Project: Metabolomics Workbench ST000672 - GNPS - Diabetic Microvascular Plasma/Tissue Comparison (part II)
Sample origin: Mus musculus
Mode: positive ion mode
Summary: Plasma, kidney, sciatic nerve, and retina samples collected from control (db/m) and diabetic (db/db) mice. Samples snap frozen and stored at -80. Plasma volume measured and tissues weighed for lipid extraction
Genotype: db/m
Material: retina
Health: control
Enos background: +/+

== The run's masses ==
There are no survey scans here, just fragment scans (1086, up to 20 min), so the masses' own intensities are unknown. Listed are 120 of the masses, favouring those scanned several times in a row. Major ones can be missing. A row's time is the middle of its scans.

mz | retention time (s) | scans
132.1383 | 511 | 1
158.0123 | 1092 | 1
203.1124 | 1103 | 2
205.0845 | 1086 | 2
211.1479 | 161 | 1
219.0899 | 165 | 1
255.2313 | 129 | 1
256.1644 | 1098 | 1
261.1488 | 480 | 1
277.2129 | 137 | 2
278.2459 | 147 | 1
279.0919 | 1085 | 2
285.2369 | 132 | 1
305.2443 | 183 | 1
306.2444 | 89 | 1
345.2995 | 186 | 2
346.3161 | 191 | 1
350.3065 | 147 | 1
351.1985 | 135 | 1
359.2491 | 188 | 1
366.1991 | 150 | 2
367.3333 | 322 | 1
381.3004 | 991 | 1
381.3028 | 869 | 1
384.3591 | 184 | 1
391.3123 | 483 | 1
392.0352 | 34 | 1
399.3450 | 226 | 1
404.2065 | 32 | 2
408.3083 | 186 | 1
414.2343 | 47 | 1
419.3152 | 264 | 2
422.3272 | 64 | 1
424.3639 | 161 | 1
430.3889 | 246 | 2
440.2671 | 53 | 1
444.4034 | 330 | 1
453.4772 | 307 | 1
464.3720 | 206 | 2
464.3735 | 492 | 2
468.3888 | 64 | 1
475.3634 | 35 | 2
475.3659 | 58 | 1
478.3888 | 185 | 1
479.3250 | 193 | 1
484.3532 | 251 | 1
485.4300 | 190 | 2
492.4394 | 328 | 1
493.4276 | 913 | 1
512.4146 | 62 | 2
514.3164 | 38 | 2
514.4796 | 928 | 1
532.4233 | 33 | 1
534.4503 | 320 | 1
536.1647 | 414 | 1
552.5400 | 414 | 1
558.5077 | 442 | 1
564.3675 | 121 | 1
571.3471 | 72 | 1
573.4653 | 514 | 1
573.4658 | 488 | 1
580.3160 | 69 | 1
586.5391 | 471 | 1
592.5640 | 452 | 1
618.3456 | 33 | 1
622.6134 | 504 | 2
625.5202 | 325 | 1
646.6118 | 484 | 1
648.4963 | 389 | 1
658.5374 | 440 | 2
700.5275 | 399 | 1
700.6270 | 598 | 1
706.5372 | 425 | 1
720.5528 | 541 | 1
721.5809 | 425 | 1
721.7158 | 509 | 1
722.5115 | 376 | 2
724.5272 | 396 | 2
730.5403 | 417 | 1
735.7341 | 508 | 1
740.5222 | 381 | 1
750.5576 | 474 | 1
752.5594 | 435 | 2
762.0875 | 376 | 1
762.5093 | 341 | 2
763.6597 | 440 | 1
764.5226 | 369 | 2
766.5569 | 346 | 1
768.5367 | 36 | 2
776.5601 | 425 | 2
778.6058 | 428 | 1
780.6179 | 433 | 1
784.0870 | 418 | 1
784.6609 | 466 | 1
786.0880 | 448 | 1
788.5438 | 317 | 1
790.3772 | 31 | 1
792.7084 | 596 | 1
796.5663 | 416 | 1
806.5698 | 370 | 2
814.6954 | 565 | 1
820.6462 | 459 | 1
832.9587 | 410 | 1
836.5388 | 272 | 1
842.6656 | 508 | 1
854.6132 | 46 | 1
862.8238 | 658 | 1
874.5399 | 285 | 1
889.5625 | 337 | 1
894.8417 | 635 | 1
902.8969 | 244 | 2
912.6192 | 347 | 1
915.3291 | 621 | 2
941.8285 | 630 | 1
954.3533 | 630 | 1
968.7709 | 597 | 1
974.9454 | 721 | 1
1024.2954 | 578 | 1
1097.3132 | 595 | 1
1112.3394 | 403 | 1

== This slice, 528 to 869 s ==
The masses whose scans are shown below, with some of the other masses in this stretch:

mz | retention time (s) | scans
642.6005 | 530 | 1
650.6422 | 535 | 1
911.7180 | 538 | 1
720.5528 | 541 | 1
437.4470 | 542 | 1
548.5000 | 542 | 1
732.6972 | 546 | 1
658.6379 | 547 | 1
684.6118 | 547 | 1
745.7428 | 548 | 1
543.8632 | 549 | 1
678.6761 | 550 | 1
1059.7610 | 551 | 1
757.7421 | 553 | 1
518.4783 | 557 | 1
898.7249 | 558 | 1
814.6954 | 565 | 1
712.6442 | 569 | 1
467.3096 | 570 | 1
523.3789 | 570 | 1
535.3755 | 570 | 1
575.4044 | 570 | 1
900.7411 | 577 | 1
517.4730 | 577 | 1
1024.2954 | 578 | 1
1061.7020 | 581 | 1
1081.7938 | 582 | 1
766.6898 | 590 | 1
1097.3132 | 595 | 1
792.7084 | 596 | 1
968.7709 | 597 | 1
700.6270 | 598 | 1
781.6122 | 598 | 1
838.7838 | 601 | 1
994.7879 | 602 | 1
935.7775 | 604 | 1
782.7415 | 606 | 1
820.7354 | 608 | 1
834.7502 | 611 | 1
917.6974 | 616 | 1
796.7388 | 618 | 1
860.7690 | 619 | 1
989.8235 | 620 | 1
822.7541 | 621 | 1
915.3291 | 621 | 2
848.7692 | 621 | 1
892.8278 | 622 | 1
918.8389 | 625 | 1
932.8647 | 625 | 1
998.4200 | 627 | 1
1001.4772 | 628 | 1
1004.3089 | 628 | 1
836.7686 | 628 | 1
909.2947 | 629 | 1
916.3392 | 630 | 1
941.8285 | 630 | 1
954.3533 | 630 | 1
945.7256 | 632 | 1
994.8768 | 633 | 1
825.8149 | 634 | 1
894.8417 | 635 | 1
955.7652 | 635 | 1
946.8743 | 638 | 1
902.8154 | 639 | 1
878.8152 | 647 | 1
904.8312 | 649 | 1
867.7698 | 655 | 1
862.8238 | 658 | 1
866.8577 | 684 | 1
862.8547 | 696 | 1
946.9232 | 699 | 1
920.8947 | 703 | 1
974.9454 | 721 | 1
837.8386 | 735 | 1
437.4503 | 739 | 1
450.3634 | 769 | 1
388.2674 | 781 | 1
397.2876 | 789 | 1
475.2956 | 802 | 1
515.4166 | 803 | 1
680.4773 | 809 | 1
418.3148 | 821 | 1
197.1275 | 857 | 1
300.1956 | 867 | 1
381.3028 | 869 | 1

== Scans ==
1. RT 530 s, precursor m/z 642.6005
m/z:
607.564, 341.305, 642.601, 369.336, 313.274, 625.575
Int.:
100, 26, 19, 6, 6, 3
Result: Fragments: 607.564 C39H75O4+, 341.305 C21H41O3+. The fragments point to diacylglycerol: DG 18:0_18:0, C39H76O5, [M+NH4]+.

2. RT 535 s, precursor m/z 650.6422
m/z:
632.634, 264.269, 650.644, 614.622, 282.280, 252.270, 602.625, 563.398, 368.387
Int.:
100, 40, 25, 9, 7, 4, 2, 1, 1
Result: Fragment formulas: 632.634 C42H82NO2+, 614.622 C42H80NO+, 282.280 C18H36NO+, 264.269 C18H34N+. Cer 18:1;O2/24:0, C42H83NO3, [M+H]+; ceramide by its class-specific fragments.

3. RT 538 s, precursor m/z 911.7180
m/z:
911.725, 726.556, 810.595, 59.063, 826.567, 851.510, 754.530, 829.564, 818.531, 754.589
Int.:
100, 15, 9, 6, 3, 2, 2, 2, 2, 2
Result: A weak lead: PC 44:4, C52H96NO8P, [M+NH4]+.

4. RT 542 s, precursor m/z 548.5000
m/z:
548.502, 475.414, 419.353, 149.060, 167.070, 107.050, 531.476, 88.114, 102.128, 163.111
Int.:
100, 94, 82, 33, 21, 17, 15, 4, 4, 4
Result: Neutral losses: NH3 to 531.476. Fragment formulas: 475.414 C31H55O3+, 419.353 C27H47O3+. Likely Irganox 1076, CCCCCCCCCCCCCCCCCCOC(=O)CCc1cc(C(C)(C)C)c(O)c(C(C)(C)C)c1 or a close isomer (C35H62O3, [M+NH4]+).
Candidates for C35H62O3 [M+NH4]+, with the chance of each: Irganox 1076, CCCCCCCCCCCCCCCCCCOC(=O)CCc1cc(C(C)(C)C)c(O)c(C(C)(C)C)c1, p=38% | octadecyl 3-(2,3-ditert-butyl-4-hydroxyphenyl)propanoate, CCCCCCCCCCCCCCCCCCOC(=O)CCc1ccc(O)c(C(C)(C)C)c1C(C)(C)C, p=3% | none of these, p=59%

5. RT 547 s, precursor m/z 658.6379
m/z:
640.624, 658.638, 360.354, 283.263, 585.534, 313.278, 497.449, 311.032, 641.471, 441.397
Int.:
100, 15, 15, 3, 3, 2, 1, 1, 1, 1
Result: Reads as inorganic or metal-containing ion. A better scan would help confirm this.

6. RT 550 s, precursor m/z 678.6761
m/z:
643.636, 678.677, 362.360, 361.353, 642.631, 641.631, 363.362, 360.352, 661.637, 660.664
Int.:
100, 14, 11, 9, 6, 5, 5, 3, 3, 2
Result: Best ion formula, uncertain: C44H88NO3+.

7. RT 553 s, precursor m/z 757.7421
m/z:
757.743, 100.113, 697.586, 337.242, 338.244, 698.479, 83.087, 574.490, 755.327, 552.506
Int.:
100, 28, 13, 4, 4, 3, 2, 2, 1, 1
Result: Fragments with one fitting formula: 100.113 C6H14N+, 83.087 C6H11+.

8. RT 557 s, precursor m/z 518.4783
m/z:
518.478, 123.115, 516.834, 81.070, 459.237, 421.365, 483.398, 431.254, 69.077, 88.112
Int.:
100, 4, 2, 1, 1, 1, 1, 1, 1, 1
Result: Fragments with one fitting formula: 88.112 C5H14N+, 81.070 C6H9+.

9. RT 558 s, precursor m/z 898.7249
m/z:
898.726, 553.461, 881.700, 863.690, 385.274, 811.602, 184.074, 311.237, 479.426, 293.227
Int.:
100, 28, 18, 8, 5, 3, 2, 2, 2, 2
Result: Neutral losses: NH3 to 881.700, H2O + NH3 to 863.690. Assigned ions: 881.700 C59H93O5+, 863.690 C59H91O4+, 553.461 C37H61O3+. Best ion formula, uncertain: C59H96NO5+.

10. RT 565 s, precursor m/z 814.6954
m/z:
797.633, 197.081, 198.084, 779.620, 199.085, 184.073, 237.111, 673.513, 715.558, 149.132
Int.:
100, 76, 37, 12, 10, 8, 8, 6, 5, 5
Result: Best ion formula, uncertain: C51H92NO6+. A better scan would help confirm this.

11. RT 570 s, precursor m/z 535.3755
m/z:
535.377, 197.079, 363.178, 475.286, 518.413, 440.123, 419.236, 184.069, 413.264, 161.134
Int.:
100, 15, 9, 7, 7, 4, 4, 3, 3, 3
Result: Fragments with one fitting formula: 161.134 C12H17+.

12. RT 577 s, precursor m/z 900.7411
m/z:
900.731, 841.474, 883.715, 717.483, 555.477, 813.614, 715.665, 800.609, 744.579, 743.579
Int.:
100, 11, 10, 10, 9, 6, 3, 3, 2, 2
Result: Neutral losses: NH3 to 883.715. The ion is C59H98NO5+. A better scan would help confirm this.

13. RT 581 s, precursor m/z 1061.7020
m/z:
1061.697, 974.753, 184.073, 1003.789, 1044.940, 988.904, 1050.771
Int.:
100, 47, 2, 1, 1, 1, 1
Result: Best ion formula, uncertain: C69H98KO6+.

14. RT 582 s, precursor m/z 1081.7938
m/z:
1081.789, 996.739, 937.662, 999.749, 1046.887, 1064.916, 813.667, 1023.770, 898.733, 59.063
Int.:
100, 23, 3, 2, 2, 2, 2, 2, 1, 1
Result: Best ion formula, uncertain: C71H105N2O6+. Another ion of the same compound would help confirm this.

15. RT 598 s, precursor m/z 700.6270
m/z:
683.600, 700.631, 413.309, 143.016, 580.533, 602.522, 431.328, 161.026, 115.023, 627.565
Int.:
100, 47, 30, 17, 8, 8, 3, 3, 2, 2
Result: Neutral losses: NH3 to 683.600. Fragment formulas: 683.600 C42H83O4S+, 602.522 C35H72NO4S+, 580.533 C36H70NO4+, 143.016 C6H7O2S+. Tentatively octadecyl 3-(3-octadecoxy-3-oxopropyl)sulfanylpropanoate, CCCCCCCCCCCCCCCCCCOC(=O)CCSCCC(=O)OCCCCCCCCCCCCCCCCCC or a related isomer (C42H82O4S, [M+NH4]+).

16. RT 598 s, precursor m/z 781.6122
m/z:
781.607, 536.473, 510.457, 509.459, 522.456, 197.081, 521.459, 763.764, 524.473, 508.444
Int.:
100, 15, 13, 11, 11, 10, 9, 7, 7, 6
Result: Unknown.

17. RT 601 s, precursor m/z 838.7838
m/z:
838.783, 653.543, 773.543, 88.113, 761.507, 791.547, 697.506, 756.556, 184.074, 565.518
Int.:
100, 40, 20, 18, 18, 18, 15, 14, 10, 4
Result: Best ion formula, uncertain: C52H104NO6+. A better scan would help confirm this.

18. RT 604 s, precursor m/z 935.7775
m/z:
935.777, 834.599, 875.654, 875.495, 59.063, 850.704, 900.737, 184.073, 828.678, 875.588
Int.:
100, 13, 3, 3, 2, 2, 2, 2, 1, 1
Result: Neutral losses: H2O + NH3 to 900.737. Best ion formula, uncertain: C59H103N2O6+. Another ion of the same compound would help confirm this.

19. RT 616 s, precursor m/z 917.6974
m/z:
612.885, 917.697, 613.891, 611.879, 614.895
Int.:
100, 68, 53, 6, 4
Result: The ion is C57H98KO6+. Another ion of the same compound would help confirm this.

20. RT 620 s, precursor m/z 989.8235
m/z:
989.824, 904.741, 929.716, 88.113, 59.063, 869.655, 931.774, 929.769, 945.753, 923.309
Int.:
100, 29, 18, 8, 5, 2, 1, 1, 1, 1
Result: Best ion formula, uncertain: C63H109N2O6+. Another ion of the same compound would help confirm this.

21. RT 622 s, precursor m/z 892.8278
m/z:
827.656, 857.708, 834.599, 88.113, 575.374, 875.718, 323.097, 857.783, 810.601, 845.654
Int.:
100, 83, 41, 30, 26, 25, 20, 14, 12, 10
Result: Best ion formula, uncertain: C56H110NO6+. A better scan would help confirm this.

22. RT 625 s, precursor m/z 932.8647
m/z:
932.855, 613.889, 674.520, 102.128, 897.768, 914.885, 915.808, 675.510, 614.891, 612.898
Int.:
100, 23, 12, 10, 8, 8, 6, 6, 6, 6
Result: Best ion formula, uncertain: C59H114NO6+.

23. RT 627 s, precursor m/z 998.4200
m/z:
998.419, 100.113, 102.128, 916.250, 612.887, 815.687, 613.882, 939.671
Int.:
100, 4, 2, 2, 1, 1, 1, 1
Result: Fragments with one fitting formula: 102.128 C6H16N+, 100.113 C6H14N+.

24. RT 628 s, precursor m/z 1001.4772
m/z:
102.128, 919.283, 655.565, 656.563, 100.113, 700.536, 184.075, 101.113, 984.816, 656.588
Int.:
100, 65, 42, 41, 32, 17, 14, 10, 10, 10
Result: Fragments with one fitting formula: 102.128 C6H16N+, 100.113 C6H14N+.

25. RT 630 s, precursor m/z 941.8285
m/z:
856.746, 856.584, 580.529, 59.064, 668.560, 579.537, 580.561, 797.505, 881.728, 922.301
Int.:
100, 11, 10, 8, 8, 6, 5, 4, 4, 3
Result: Best ion formula, uncertain: C59H109N2O6+. Another ion of the same compound would help confirm this.

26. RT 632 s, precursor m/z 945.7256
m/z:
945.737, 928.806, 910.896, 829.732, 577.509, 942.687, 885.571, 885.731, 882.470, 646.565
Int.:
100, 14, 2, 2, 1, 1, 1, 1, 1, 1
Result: Best ion formula, uncertain: C59H102KO6+. Another ion of the same compound would help confirm this.

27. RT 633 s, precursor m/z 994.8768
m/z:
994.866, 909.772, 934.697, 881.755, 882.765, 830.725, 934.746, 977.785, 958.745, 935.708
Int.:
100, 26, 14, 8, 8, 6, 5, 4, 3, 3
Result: Assigned product ions: 881.755 C57H101O6+, 830.725 C52H96NO6+. Best ion formula, uncertain: C64H116NO6+.

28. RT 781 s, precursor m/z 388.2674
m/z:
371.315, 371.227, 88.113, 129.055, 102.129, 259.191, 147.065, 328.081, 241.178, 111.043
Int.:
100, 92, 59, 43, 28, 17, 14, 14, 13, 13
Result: Fragments with one fitting formula: 102.129 C6H16N+, 88.113 C5H14N+.

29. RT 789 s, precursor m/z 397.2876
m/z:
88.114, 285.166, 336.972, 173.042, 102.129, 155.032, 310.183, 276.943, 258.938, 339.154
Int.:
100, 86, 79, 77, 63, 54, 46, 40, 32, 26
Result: Fragments with one fitting formula: 102.129 C6H16N+.

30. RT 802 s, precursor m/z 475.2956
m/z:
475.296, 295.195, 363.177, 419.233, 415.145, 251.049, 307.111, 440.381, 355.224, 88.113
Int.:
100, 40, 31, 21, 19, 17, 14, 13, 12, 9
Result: Neutral losses: C4H8 to 419.233. Best ion formula, uncertain: C28H44O4P+. This spectrum alone may not be enough to confirm it.

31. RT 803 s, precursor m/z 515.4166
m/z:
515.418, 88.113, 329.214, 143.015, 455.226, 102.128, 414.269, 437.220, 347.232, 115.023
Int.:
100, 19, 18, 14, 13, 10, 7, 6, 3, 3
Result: Fragments with one fitting formula: 102.128 C6H16N+, 88.113 C5H14N+.

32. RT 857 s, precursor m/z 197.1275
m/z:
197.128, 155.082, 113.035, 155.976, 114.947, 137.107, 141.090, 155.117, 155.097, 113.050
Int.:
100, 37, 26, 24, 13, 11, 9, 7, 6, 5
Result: Neutral losses: C2H2O to 155.117, C2H4O2 to 137.107.

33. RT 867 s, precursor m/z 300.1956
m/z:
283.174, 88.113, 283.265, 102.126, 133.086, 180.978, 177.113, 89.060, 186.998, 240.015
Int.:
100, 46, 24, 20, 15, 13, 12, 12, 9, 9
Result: Fragments with one fitting formula: 89.060 C4H9O2+, 88.113 C5H14N+.

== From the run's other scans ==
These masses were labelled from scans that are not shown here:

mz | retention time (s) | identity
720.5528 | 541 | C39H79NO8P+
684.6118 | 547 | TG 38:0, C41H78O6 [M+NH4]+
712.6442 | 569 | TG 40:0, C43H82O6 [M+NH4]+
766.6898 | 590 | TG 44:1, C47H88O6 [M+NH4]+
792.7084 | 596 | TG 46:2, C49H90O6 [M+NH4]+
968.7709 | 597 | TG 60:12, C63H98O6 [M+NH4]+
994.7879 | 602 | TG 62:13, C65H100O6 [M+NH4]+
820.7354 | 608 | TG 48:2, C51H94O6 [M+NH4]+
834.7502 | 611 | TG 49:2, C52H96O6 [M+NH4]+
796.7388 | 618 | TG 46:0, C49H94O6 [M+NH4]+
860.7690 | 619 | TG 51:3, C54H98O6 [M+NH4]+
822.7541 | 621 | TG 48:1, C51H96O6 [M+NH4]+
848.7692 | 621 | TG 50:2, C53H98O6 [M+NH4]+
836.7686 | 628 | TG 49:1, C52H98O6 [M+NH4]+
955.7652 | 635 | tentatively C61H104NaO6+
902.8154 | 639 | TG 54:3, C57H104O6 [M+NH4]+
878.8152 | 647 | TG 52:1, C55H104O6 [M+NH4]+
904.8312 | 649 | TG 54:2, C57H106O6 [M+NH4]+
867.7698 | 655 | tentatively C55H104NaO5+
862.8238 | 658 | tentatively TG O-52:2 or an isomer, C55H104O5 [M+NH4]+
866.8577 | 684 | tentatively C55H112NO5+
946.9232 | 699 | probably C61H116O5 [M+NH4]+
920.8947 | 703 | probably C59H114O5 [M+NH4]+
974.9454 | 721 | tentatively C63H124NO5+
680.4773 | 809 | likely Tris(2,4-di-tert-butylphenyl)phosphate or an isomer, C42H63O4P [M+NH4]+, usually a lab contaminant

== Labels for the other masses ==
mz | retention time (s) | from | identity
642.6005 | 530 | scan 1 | DG 18:0_18:0, C39H76O5 [M+NH4]+
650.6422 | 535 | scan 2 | Cer 18:1;O2/24:0, C42H83NO3 [M+H]+
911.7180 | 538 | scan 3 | tentatively PC 44:4, C52H96NO8P [M+NH4]+
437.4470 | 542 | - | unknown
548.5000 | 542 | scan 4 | likely Irganox 1076 or an isomer, C35H62O3 [M+NH4]+, usually a lab contaminant
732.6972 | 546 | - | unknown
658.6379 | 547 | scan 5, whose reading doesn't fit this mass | unknown
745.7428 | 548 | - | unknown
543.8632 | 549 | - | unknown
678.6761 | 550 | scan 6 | tentatively C44H88NO3+
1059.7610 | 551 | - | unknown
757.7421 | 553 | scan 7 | unknown
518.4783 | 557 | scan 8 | unknown
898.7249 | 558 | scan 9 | tentatively C59H96NO5+
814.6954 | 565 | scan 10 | tentatively C51H92NO6+
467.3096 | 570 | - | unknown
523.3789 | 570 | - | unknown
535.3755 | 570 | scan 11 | unknown
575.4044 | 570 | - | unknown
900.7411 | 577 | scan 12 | probably C59H98NO5+
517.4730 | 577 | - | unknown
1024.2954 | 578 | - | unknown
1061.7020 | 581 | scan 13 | tentatively C69H98KO6+
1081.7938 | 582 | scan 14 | tentatively C71H105N2O6+
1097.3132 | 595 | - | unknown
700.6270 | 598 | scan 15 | tentatively octadecyl 3-(3-octadecoxy-3-oxopropyl)sulfanylpropanoate or an isomer, C42H82O4S [M+NH4]+, usually a lab contaminant
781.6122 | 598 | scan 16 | unknown
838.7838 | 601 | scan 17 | tentatively C52H104NO6+
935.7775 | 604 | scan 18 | tentatively C59H103N2O6+
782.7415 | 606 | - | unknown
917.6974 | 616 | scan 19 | probably C57H98KO6+
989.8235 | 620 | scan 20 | tentatively C63H109N2O6+
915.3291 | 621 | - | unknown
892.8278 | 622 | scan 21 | tentatively C56H110NO6+
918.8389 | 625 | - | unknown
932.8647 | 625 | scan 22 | tentatively C59H114NO6+
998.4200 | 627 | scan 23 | unknown
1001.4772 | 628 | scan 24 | unknown
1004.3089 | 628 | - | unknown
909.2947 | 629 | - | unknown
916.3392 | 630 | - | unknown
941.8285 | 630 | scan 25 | tentatively C59H109N2O6+
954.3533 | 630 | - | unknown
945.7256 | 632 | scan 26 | tentatively C59H102KO6+
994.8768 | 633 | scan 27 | tentatively C64H116NO6+
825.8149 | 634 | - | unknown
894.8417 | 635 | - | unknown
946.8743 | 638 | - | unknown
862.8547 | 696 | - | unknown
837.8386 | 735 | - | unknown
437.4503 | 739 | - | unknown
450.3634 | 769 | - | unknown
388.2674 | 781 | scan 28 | unknown
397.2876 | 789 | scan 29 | unknown
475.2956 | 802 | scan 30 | tentatively C28H44O4P+
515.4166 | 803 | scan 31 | unknown
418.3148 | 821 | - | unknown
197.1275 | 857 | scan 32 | unknown
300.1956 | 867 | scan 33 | unknown
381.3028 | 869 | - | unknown